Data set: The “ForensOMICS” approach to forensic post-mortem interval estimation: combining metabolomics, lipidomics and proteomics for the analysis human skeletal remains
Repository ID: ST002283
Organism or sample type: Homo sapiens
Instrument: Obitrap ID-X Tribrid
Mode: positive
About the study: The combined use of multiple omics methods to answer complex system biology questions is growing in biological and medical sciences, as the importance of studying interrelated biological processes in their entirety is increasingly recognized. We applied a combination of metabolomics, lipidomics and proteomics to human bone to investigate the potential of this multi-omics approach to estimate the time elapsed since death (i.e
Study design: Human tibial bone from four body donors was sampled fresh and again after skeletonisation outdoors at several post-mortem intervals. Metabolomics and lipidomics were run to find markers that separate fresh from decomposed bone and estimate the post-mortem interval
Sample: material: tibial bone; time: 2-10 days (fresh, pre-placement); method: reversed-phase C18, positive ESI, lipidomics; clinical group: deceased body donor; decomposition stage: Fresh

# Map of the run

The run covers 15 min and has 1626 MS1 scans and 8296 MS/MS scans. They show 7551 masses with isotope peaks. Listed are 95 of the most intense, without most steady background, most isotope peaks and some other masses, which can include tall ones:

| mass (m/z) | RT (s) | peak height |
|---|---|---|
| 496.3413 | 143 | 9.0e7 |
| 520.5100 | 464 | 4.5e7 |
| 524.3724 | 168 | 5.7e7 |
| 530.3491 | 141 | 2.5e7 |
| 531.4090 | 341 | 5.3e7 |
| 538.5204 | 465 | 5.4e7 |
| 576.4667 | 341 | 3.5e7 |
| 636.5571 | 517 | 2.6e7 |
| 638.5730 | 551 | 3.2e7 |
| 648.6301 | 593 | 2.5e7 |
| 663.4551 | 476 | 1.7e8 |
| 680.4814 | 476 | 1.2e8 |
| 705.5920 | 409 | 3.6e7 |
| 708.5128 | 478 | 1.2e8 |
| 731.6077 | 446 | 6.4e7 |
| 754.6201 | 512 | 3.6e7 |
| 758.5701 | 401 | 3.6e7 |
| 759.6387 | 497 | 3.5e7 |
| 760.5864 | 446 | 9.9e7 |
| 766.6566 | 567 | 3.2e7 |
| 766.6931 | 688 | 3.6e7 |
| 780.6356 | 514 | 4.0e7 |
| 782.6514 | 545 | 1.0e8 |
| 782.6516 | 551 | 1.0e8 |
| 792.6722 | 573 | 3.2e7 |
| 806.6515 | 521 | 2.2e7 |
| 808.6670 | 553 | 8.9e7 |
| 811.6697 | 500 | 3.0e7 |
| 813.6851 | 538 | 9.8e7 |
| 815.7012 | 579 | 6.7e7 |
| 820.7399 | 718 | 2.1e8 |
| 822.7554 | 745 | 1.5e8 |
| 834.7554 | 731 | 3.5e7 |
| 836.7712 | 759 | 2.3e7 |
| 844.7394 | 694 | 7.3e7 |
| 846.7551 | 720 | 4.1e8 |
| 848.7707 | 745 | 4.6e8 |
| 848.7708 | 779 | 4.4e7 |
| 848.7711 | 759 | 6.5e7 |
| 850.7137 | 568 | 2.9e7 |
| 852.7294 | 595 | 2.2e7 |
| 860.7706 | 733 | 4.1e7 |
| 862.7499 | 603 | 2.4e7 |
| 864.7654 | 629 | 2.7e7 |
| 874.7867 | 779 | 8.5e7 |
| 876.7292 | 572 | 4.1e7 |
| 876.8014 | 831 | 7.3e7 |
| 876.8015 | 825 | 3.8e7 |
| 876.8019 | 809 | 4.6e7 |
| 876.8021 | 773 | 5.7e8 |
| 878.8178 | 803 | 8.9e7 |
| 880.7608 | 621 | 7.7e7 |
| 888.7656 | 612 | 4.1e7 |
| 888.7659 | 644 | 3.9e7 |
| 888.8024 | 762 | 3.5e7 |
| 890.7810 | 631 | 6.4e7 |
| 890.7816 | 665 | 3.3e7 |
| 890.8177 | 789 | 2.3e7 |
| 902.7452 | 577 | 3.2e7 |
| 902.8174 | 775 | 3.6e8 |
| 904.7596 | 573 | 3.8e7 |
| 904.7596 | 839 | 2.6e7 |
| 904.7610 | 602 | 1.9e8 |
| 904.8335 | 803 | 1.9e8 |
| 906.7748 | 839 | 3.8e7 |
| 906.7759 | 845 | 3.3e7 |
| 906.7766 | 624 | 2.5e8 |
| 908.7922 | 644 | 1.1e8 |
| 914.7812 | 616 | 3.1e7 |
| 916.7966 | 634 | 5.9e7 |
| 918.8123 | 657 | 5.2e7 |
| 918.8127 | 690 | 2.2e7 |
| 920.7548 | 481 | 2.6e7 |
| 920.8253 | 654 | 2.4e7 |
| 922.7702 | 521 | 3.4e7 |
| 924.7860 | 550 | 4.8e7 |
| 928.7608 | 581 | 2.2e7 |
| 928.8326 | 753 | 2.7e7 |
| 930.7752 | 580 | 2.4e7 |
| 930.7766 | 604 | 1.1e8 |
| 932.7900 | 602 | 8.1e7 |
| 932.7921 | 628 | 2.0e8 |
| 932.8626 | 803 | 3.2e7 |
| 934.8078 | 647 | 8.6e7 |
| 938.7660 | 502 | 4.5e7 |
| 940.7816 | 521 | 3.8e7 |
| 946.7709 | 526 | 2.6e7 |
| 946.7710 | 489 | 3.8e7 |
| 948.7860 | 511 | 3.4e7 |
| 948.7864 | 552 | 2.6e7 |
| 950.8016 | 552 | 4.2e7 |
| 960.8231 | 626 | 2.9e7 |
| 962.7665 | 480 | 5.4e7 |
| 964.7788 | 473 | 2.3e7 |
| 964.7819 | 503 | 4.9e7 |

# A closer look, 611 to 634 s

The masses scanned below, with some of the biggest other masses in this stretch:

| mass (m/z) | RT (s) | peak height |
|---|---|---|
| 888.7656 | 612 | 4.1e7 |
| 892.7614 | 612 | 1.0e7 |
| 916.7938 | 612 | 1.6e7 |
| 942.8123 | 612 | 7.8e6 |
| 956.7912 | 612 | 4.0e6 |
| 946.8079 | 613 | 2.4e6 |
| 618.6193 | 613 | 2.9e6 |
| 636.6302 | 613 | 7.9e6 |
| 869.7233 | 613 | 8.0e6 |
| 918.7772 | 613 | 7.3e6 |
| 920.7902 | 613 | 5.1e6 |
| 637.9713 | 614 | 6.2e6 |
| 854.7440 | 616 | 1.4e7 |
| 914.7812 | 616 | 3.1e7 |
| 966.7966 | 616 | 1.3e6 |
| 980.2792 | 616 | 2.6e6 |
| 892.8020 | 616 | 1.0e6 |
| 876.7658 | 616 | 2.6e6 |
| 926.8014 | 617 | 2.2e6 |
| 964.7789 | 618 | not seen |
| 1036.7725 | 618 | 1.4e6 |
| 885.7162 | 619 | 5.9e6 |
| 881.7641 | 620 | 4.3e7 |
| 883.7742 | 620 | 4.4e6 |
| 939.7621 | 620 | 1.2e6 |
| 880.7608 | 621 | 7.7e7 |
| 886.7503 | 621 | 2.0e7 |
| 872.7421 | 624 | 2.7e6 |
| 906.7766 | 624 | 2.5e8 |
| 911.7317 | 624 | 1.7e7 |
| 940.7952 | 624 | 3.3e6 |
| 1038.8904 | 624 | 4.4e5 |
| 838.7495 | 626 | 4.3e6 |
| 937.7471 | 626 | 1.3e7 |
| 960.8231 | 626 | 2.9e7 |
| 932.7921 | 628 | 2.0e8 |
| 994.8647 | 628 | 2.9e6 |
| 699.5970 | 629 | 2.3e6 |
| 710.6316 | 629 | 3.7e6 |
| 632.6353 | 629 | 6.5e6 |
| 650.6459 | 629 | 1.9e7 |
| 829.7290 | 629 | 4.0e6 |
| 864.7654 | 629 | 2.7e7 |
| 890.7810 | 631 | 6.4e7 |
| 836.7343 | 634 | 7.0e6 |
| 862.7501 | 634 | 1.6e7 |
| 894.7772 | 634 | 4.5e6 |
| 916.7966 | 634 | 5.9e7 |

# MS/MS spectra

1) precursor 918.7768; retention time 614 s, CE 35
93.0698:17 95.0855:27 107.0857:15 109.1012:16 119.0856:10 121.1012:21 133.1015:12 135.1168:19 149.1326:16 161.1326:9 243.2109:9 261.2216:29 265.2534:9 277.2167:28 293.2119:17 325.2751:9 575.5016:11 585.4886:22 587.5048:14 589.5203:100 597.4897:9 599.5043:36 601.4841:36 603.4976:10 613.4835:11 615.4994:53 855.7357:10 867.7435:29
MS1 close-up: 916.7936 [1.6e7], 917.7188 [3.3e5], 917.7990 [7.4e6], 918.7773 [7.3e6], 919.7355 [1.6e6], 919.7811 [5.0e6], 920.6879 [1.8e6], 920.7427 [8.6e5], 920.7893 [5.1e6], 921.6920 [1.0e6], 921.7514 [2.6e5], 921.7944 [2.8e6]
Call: Tentative composition C56H104NO8+.
Peak assignments: m/z 93.0698 C7H9+; m/z 95.0855 C7H11+; m/z 107.0857 C8H11+; m/z 109.1012 C8H13+; m/z 119.0856 C9H11+; m/z 149.1326 C11H17+; m/z 161.1326 C12H17+; m/z 243.2109 C18H27+; m/z 261.2216 C18H29O+; m/z 265.2534 C18H33O+; m/z 277.2167 C18H29O2+; m/z 293.2119 C18H29O3+; m/z 325.2751 C20H37O3+; m/z 575.5016 C37H67O4+; m/z 585.4886 C38H65O4+; m/z 587.5048 C38H67O4+; m/z 589.5203 C38H69O4+; m/z 599.5043 C39H67O4+; m/z 601.4841 C38H65O5+; m/z 603.4976 C38H67O5+; m/z 615.4994 C39H67O5+

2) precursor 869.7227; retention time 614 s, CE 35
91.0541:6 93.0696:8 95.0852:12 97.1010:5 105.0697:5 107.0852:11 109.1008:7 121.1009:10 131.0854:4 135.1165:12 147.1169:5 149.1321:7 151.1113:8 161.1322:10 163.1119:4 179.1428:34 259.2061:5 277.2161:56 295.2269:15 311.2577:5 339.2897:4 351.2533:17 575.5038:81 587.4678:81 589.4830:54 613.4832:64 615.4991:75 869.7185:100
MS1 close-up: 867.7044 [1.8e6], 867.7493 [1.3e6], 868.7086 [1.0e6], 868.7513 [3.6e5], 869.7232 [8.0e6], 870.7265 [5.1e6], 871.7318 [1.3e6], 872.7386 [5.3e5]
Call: Tentative composition C53H98NaO7+.
Peak assignments: m/z 91.0541 C7H7+; m/z 93.0696 C7H9+; m/z 95.0852 C7H11+; m/z 97.1010 C7H13+; m/z 105.0697 C8H9+; m/z 107.0852 C8H11+; m/z 109.1008 C8H13+; m/z 131.0854 C10H11+; m/z 147.1169 C11H15+; m/z 149.1321 C11H17+; m/z 151.1113 C10H15O+; m/z 161.1322 C12H17+; m/z 163.1119 C11H15O+; m/z 179.1428 C12H19O+; m/z 259.2061 C18H27O+; m/z 277.2161 C18H29O2+; m/z 295.2269 C18H31O3+; m/z 311.2577 C19H35O3+; m/z 339.2897 C21H39O3+; m/z 351.2533 C21H35O4+; m/z 575.5038 C37H67O4+; m/z 587.4678 C37H63O5+; m/z 615.4991 C39H67O5+; m/z 869.7185 precursor

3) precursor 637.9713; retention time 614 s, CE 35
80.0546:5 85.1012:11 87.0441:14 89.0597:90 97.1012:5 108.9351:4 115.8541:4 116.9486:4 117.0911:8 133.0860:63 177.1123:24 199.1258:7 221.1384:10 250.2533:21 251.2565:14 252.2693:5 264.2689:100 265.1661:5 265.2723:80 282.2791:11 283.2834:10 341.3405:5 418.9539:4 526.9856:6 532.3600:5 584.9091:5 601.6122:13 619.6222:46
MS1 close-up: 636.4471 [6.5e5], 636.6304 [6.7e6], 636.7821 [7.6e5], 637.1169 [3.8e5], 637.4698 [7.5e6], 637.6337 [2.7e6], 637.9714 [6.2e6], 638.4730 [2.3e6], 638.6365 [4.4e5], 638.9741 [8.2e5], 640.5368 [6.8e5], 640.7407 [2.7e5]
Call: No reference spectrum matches. No formula scored well. Low-mass fragments fit 117.0911 C6H13O2+, 97.1012 C7H13+, 89.0597 C4H9O2+, 87.0441 C4H7O2+, 85.1012 C6H13+. Often a marker: 89.0597 (polyethylene glycol unit); isomers are possible. The spectrum may be mixed.

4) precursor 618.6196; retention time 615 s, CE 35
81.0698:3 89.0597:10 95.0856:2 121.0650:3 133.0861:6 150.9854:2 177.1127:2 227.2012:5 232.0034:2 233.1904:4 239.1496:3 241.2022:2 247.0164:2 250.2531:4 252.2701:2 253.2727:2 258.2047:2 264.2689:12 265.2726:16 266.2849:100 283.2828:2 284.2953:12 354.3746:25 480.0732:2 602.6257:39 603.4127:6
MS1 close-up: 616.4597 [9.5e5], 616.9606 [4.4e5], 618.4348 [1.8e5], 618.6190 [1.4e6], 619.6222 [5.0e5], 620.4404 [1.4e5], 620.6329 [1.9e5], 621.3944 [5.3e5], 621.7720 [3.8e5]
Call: Tentative composition C41H80NO2+.
Peak assignments: m/z 227.2012 C14H27O2+; m/z 233.1904 C16H25O+; m/z 264.2689 C18H34N+; m/z 266.2849 C18H36N+; m/z 284.2953 C18H38NO+; m/z 354.3746 C23H48NO+

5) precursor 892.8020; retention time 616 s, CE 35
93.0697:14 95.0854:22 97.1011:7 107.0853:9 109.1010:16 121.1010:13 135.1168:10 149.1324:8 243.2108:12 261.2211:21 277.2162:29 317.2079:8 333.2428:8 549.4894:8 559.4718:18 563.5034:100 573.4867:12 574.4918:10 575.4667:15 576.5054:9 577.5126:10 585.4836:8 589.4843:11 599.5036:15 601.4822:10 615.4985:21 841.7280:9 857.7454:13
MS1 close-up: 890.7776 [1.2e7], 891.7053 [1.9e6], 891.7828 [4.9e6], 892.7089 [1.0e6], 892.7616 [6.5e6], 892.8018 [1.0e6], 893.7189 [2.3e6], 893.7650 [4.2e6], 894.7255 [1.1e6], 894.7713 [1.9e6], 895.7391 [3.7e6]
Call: C55H106NO7+; most likely C55H102O7 as [M+NH4]+. No structure assigned. The spectrum may be mixed.
Peak assignments: m/z 93.0697 C7H9+; m/z 95.0854 C7H11+; m/z 97.1011 C7H13+; m/z 107.0853 C8H11+; m/z 109.1010 C8H13+; m/z 149.1324 C11H17+; m/z 243.2108 C18H27+; m/z 261.2211 C18H29O+; m/z 277.2162 C18H29O2+; m/z 333.2428 C21H33O3+; m/z 549.4894 C35H65O4+; m/z 563.5034 C36H67O4+

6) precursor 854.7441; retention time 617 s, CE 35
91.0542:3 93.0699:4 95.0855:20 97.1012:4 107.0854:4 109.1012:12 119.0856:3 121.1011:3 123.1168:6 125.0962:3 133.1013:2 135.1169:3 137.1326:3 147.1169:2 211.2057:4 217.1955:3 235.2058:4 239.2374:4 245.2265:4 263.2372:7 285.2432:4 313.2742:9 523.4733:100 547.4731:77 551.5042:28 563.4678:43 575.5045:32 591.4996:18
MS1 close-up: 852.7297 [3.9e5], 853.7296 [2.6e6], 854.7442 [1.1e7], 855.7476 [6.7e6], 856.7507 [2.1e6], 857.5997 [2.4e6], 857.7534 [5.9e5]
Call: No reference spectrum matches. No formula scored well. Low-mass fragments fit 123.1168 C9H15+, 109.1012 C8H13+, 95.0855 C7H11+.

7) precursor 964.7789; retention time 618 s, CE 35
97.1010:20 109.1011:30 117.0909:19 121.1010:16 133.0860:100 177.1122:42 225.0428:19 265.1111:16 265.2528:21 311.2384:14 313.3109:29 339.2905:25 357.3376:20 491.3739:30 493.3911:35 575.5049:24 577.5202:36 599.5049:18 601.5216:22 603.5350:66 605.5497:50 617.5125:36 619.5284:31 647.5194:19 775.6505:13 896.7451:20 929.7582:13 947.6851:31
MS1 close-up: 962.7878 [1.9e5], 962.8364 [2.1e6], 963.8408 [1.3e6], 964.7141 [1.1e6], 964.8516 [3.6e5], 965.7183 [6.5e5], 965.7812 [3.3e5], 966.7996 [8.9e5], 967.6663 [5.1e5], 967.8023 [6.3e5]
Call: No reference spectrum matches. No formula scored well. Low-mass fragments fit 117.0909 C6H13O2+, 109.1011 C8H13+, 97.1010 C7H13+.

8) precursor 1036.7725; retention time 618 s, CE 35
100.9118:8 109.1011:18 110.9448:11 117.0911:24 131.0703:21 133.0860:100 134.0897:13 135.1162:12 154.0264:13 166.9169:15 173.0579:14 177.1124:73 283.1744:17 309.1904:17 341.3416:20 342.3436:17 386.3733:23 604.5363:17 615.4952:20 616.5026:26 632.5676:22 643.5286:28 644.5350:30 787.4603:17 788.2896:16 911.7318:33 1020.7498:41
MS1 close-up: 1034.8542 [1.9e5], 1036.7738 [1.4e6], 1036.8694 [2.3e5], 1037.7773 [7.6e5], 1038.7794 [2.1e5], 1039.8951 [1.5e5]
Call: Tentative composition C52H110NO18+. This scan alone may not settle the call.

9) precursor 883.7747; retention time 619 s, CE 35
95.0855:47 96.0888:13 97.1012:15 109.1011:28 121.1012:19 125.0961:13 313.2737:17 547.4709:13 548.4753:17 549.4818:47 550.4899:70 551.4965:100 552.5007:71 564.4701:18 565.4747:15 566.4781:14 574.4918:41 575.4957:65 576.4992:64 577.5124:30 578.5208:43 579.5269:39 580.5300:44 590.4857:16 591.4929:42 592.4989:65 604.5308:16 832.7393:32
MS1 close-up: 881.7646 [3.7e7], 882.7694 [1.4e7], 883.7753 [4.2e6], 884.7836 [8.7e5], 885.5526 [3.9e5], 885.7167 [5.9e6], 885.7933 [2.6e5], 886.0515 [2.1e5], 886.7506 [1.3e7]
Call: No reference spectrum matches. No formula scored well. Low-mass fragments fit 125.0961 C8H13O+, 109.1011 C8H13+, 97.1012 C7H13+, 95.0855 C7H11+.

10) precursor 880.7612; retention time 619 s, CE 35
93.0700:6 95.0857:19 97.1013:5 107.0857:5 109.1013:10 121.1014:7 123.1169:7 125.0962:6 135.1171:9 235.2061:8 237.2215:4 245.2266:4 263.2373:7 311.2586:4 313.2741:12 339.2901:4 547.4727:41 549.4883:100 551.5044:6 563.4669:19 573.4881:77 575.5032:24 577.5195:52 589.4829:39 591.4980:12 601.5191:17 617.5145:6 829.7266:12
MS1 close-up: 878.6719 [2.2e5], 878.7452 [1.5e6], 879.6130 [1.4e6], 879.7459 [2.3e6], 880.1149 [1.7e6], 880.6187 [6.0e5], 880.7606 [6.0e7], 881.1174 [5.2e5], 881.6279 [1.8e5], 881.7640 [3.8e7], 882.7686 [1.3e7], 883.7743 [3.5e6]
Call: C53H102NO8+; most likely C53H98O8 as [M+NH4]+. No structure assigned. Class: Glycerolipids.
Peak assignments: m/z 93.0700 C7H9+; m/z 95.0857 C7H11+; m/z 97.1013 C7H13+; m/z 107.0857 C8H11+; m/z 109.1013 C8H13+; m/z 123.1169 C9H15+; m/z 125.0962 C8H13O+; m/z 235.2061 C16H27O+; m/z 237.2215 C16H29O+; m/z 245.2266 C18H29+; m/z 263.2373 C18H31O+; m/z 311.2586 C19H35O3+; m/z 313.2741 C19H37O3+; m/z 339.2901 C21H39O3+; m/z 547.4727 C35H63O4+; m/z 549.4883 C35H65O4+; m/z 551.5044 C35H67O4+; m/z 563.4669 C35H63O5+; m/z 575.5032 C37H67O4+; m/z 577.5195 C37H69O4+; m/z 591.4980 C37H67O5+

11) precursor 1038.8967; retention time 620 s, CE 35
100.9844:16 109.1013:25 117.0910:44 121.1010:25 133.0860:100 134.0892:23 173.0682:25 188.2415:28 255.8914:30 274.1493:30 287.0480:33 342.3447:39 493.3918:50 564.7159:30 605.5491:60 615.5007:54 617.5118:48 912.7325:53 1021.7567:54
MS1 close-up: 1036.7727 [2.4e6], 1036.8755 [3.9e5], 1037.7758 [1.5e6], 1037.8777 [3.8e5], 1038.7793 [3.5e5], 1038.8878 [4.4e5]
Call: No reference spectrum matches. No formula scored well. Low-mass fragments fit 117.0910 C6H13O2+, 109.1013 C8H13+.

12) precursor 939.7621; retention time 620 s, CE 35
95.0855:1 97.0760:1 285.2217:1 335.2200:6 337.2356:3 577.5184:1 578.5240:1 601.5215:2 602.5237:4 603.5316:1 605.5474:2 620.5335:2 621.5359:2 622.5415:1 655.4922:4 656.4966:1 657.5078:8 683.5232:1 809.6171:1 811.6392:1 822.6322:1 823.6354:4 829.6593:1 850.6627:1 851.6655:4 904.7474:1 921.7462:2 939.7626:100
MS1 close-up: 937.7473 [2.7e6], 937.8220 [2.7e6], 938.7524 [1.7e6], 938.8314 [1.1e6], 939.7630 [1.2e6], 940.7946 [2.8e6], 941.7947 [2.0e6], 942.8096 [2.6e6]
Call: Tentative composition C57H104NaO8+.
Peak assignments: m/z 95.0855 C7H11+; m/z 285.2217 C20H29O+; m/z 335.2200 C18H32NaO4+; m/z 337.2356 C18H34NaO4+; m/z 601.5215 C39H69O4+; m/z 603.5316 C37H72NaO4+; m/z 605.5474 C37H74NaO4+; m/z 655.4922 C39H68NaO6+; m/z 683.5232 C41H72NaO6+; m/z 811.6392 C49H88NaO7+; m/z 939.7626 precursor

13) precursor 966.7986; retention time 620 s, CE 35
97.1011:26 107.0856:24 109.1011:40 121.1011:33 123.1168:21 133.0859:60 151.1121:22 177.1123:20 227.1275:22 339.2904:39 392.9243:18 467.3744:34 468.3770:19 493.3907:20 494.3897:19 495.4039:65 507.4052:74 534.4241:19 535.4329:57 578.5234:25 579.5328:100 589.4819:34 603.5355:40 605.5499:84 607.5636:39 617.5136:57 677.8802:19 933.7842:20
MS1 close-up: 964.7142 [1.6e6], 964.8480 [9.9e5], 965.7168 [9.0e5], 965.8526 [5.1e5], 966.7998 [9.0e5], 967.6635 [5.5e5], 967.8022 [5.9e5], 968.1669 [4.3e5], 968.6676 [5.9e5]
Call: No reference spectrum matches. No formula scored well. Low-mass fragments fit 151.1121 C10H15O+, 123.1168 C9H15+, 109.1011 C8H13+, 107.0856 C8H11+, 97.1011 C7H13+.

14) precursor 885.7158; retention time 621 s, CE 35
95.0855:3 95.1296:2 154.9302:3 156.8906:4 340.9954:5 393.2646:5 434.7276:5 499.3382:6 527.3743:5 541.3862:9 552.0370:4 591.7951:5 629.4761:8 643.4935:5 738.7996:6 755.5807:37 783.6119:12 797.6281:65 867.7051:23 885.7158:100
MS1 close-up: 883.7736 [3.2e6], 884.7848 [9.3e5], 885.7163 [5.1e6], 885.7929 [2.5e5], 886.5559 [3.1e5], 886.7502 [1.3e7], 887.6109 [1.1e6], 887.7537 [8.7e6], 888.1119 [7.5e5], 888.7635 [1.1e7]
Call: Appears at about the same time as scan 10, and the two masses fit one molecule, C53H98O8, as [M+NH4]+ there and [M+Na]+ here. The ion is then C53H98NaO8+.
Peak assignments: m/z 95.0855 C7H11+; m/z 393.2646 C23H37O5+; m/z 499.3382 C29H48NaO5+; m/z 541.3862 C32H54NaO5+; m/z 629.4761 C37H66NaO6+; m/z 643.4935 C38H68NaO6+; m/z 755.5807 C45H80NaO7+; m/z 783.6119 C47H84NaO7+; m/z 797.6281 C48H86NaO7+; m/z 867.7051 C53H96NaO7+; m/z 885.7158 precursor

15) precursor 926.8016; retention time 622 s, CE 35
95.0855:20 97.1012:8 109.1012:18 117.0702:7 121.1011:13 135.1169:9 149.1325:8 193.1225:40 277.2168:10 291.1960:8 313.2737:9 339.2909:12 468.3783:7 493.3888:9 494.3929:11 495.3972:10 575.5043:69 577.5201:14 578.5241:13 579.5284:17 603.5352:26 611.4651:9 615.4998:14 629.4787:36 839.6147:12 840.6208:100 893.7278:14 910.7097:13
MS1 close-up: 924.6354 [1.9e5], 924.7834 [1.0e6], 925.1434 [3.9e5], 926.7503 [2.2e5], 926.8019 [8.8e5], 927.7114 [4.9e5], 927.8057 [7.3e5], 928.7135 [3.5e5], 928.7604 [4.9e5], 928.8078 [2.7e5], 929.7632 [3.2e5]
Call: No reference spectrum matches. No formula scored well. Low-mass fragments fit 149.1325 C11H17+, 117.0702 C9H9+, 109.1012 C8H13+, 97.1012 C7H13+, 95.0855 C7H11+.

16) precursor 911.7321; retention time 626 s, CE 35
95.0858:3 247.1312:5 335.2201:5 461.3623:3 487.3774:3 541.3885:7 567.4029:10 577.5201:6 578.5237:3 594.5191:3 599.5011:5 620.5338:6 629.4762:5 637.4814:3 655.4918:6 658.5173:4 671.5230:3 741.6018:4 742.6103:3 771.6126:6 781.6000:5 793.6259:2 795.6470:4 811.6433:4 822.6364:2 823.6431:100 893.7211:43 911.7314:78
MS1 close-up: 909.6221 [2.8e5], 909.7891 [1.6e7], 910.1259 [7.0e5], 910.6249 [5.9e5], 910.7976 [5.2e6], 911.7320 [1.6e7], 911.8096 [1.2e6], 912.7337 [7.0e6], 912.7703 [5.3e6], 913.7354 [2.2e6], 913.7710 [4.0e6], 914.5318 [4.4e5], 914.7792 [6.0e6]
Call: Tentative composition C55H100NaO8+.
Peak assignments: m/z 247.1312 C13H20NaO3+; m/z 541.3885 C32H54NaO5+; m/z 567.4029 C34H56NaO5+; m/z 577.5201 C37H69O4+; m/z 655.4918 C39H68NaO6+; m/z 795.6470 C49H88NaO6+; m/z 823.6431 C50H88NaO7+; m/z 893.7211 C55H98NaO7+; m/z 911.7314 precursor

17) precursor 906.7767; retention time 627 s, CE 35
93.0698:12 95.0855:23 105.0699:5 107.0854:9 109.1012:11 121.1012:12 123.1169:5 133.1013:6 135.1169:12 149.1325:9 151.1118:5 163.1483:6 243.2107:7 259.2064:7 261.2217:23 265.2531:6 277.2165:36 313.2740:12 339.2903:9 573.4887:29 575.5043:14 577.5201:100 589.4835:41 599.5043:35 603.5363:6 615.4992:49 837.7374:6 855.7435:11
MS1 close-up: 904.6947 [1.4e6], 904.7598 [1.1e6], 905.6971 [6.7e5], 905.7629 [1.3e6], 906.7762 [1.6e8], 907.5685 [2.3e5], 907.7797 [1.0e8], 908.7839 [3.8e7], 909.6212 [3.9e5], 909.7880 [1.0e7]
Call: C55H100O8, [M+NH4]+: TG 52:3;O2 or an isomer (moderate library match). Class: triacylglycerol.
Peak assignments: m/z 107.0854 C8H11+; m/z 109.1012 C8H13+; m/z 123.1169 C9H15+; m/z 149.1325 C11H17+; m/z 243.2107 C18H27+; m/z 261.2217 C18H29O+; m/z 265.2531 C18H33O+; m/z 277.2165 C18H29O2+; m/z 313.2740 C19H37O3+; m/z 339.2903 C21H39O3+; m/z 573.4887 C37H65O4+; m/z 577.5201 C37H69O4+; m/z 589.4835 C37H65O5+

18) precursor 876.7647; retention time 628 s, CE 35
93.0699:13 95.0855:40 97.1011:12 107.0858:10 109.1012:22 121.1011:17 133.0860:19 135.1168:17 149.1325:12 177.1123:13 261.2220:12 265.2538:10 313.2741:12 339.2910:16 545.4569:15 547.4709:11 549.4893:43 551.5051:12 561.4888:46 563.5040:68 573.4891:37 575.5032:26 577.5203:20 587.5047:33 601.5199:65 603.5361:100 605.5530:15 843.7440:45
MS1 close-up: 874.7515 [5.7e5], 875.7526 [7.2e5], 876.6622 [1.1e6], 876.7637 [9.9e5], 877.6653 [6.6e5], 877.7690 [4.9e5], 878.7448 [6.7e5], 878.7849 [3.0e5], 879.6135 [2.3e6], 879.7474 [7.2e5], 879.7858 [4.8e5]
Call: Tentative composition C54H102NO7+. The spectrum may be mixed.
Peak assignments: m/z 93.0699 C7H9+; m/z 95.0855 C7H11+; m/z 97.1011 C7H13+; m/z 107.0858 C8H11+; m/z 109.1012 C8H13+; m/z 149.1325 C11H17+; m/z 261.2220 C18H29O+; m/z 313.2741 C19H37O3+; m/z 339.2910 C24H37N+•; m/z 545.4569 C35H61O4+; m/z 547.4709 C35H63O4+; m/z 549.4893 C35H65O4+; m/z 551.5051 C35H67O4+; m/z 561.4888 C36H65O4+; m/z 563.5040 C36H67O4+; m/z 573.4891 C37H65O4+; m/z 575.5032 C37H67O4+; m/z 577.5203 C37H69O4+; m/z 587.5047 C38H67O4+; m/z 601.5199 C39H69O4+; m/z 603.5361 C39H71O4+; m/z 605.5530 C39H73O4+

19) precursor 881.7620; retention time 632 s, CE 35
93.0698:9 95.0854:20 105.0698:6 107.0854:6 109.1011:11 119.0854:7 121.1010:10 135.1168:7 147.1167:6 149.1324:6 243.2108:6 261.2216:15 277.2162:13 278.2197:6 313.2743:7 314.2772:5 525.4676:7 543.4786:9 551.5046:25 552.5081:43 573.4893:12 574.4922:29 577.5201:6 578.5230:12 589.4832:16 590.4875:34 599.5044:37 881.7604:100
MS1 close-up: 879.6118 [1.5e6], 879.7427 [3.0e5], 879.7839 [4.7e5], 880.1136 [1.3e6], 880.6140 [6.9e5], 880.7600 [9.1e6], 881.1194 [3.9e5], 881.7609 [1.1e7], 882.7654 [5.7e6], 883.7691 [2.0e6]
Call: Tentative composition C57H101O6+.
Peak assignments: m/z 93.0698 C7H9+; m/z 95.0854 C7H11+; m/z 105.0698 C8H9+; m/z 107.0854 C8H11+; m/z 109.1011 C8H13+; m/z 119.0854 C9H11+; m/z 147.1167 C11H15+; m/z 149.1324 C11H17+; m/z 243.2108 C18H27+; m/z 261.2216 C18H29O+; m/z 277.2162 C18H29O2+; m/z 313.2743 C19H37O3+; m/z 525.4676 C36H61O2+; m/z 543.4786 C36H63O3+; m/z 551.5046 C35H67O4+; m/z 573.4893 C37H65O4+; m/z 577.5201 C37H69O4+; m/z 589.4832 C37H65O5+; m/z 599.5044 C39H67O4+; m/z 881.7604 precursor

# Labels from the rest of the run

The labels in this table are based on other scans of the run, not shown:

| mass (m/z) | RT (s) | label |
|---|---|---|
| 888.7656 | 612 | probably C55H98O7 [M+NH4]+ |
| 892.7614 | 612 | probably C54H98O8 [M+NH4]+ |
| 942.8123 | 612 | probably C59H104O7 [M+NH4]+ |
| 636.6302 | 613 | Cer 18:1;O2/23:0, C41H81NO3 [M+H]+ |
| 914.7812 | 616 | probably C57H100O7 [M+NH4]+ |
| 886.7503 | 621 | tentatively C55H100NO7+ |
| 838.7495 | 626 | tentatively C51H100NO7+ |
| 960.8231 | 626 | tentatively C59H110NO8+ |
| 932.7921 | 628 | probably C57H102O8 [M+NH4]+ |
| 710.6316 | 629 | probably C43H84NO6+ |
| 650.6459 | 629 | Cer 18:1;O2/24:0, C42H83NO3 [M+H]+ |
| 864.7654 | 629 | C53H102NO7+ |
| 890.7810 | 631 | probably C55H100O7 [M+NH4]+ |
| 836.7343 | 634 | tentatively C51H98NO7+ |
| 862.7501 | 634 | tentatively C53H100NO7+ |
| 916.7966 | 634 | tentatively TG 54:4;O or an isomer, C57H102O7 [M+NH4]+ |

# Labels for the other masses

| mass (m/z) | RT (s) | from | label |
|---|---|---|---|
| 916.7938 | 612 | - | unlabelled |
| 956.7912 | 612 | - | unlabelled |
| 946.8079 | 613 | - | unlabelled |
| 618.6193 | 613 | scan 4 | tentatively C41H80NO2+ |
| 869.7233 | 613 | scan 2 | tentatively C53H98NaO7+ |
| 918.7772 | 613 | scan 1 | tentatively C56H104NO8+ |
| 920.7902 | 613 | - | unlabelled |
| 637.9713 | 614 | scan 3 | unlabelled |
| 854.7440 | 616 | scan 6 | unlabelled |
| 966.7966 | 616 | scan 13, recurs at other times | unlabelled (perhaps background, or a peak's tail) |
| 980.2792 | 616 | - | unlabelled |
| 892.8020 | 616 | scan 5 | probably C55H102O7 [M+NH4]+ (the spectrum may be mixed) |
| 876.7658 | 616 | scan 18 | tentatively C54H102NO7+ (the spectrum may be mixed) |
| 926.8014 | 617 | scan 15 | unlabelled |
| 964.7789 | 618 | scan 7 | unlabelled |
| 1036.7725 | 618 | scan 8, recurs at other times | tentatively C52H110NO18+ (perhaps background, or a peak's tail) |
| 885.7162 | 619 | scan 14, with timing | probably [M+Na]+ of the molecule that gives 880.7608 (C53H98O8) |
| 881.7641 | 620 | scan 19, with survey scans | probably an isotope peak of 880.7608, and not the ion that its scan alone suggests |
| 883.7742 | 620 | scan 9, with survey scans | probably an isotope peak of 880.7608 |
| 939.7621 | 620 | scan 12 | tentatively C57H104NaO8+ |
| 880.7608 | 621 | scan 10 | probably C53H98O8 [M+NH4]+ |
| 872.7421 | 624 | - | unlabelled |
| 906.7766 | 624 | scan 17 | tentatively TG 52:3;O2 or an isomer, C55H100O8 [M+NH4]+ |
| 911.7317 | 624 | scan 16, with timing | probably [M+Na]+ of the molecule that gives 906.7766 (tentatively TG 52:3;O2 or an isomer) |
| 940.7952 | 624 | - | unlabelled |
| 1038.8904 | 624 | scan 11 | unlabelled |
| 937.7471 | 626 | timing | probably [M+Na]+ of the molecule that gives 932.7921 (C57H102O8) |
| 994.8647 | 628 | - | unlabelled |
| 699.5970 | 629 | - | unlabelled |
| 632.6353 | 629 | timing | probably [M+H-H2O]+ of the molecule that gives 650.6459 (Cer 18:1;O2/24:0) |
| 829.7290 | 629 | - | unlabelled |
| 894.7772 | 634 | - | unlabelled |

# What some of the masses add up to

- At 621 s, 2 masses probably come from one molecule, C53H98O8: 880.7608 [M+NH4]+ and 885.7162 [M+Na]+.
- At 624 s, 2 masses probably come from one molecule, tentatively TG 52:3;O2 or an isomer (C55H100O8): 906.7766 [M+NH4]+ and 911.7317 [M+Na]+.
- At 628 s, 2 masses probably come from one molecule, C57H102O8: 932.7921 [M+NH4]+ and 937.7471 [M+Na]+.
- At 629 s, 2 masses probably come from one molecule, Cer 18:1;O2/24:0 (C42H83NO3): 650.6459 [M+H]+ and 632.6353 [M+H-H2O]+.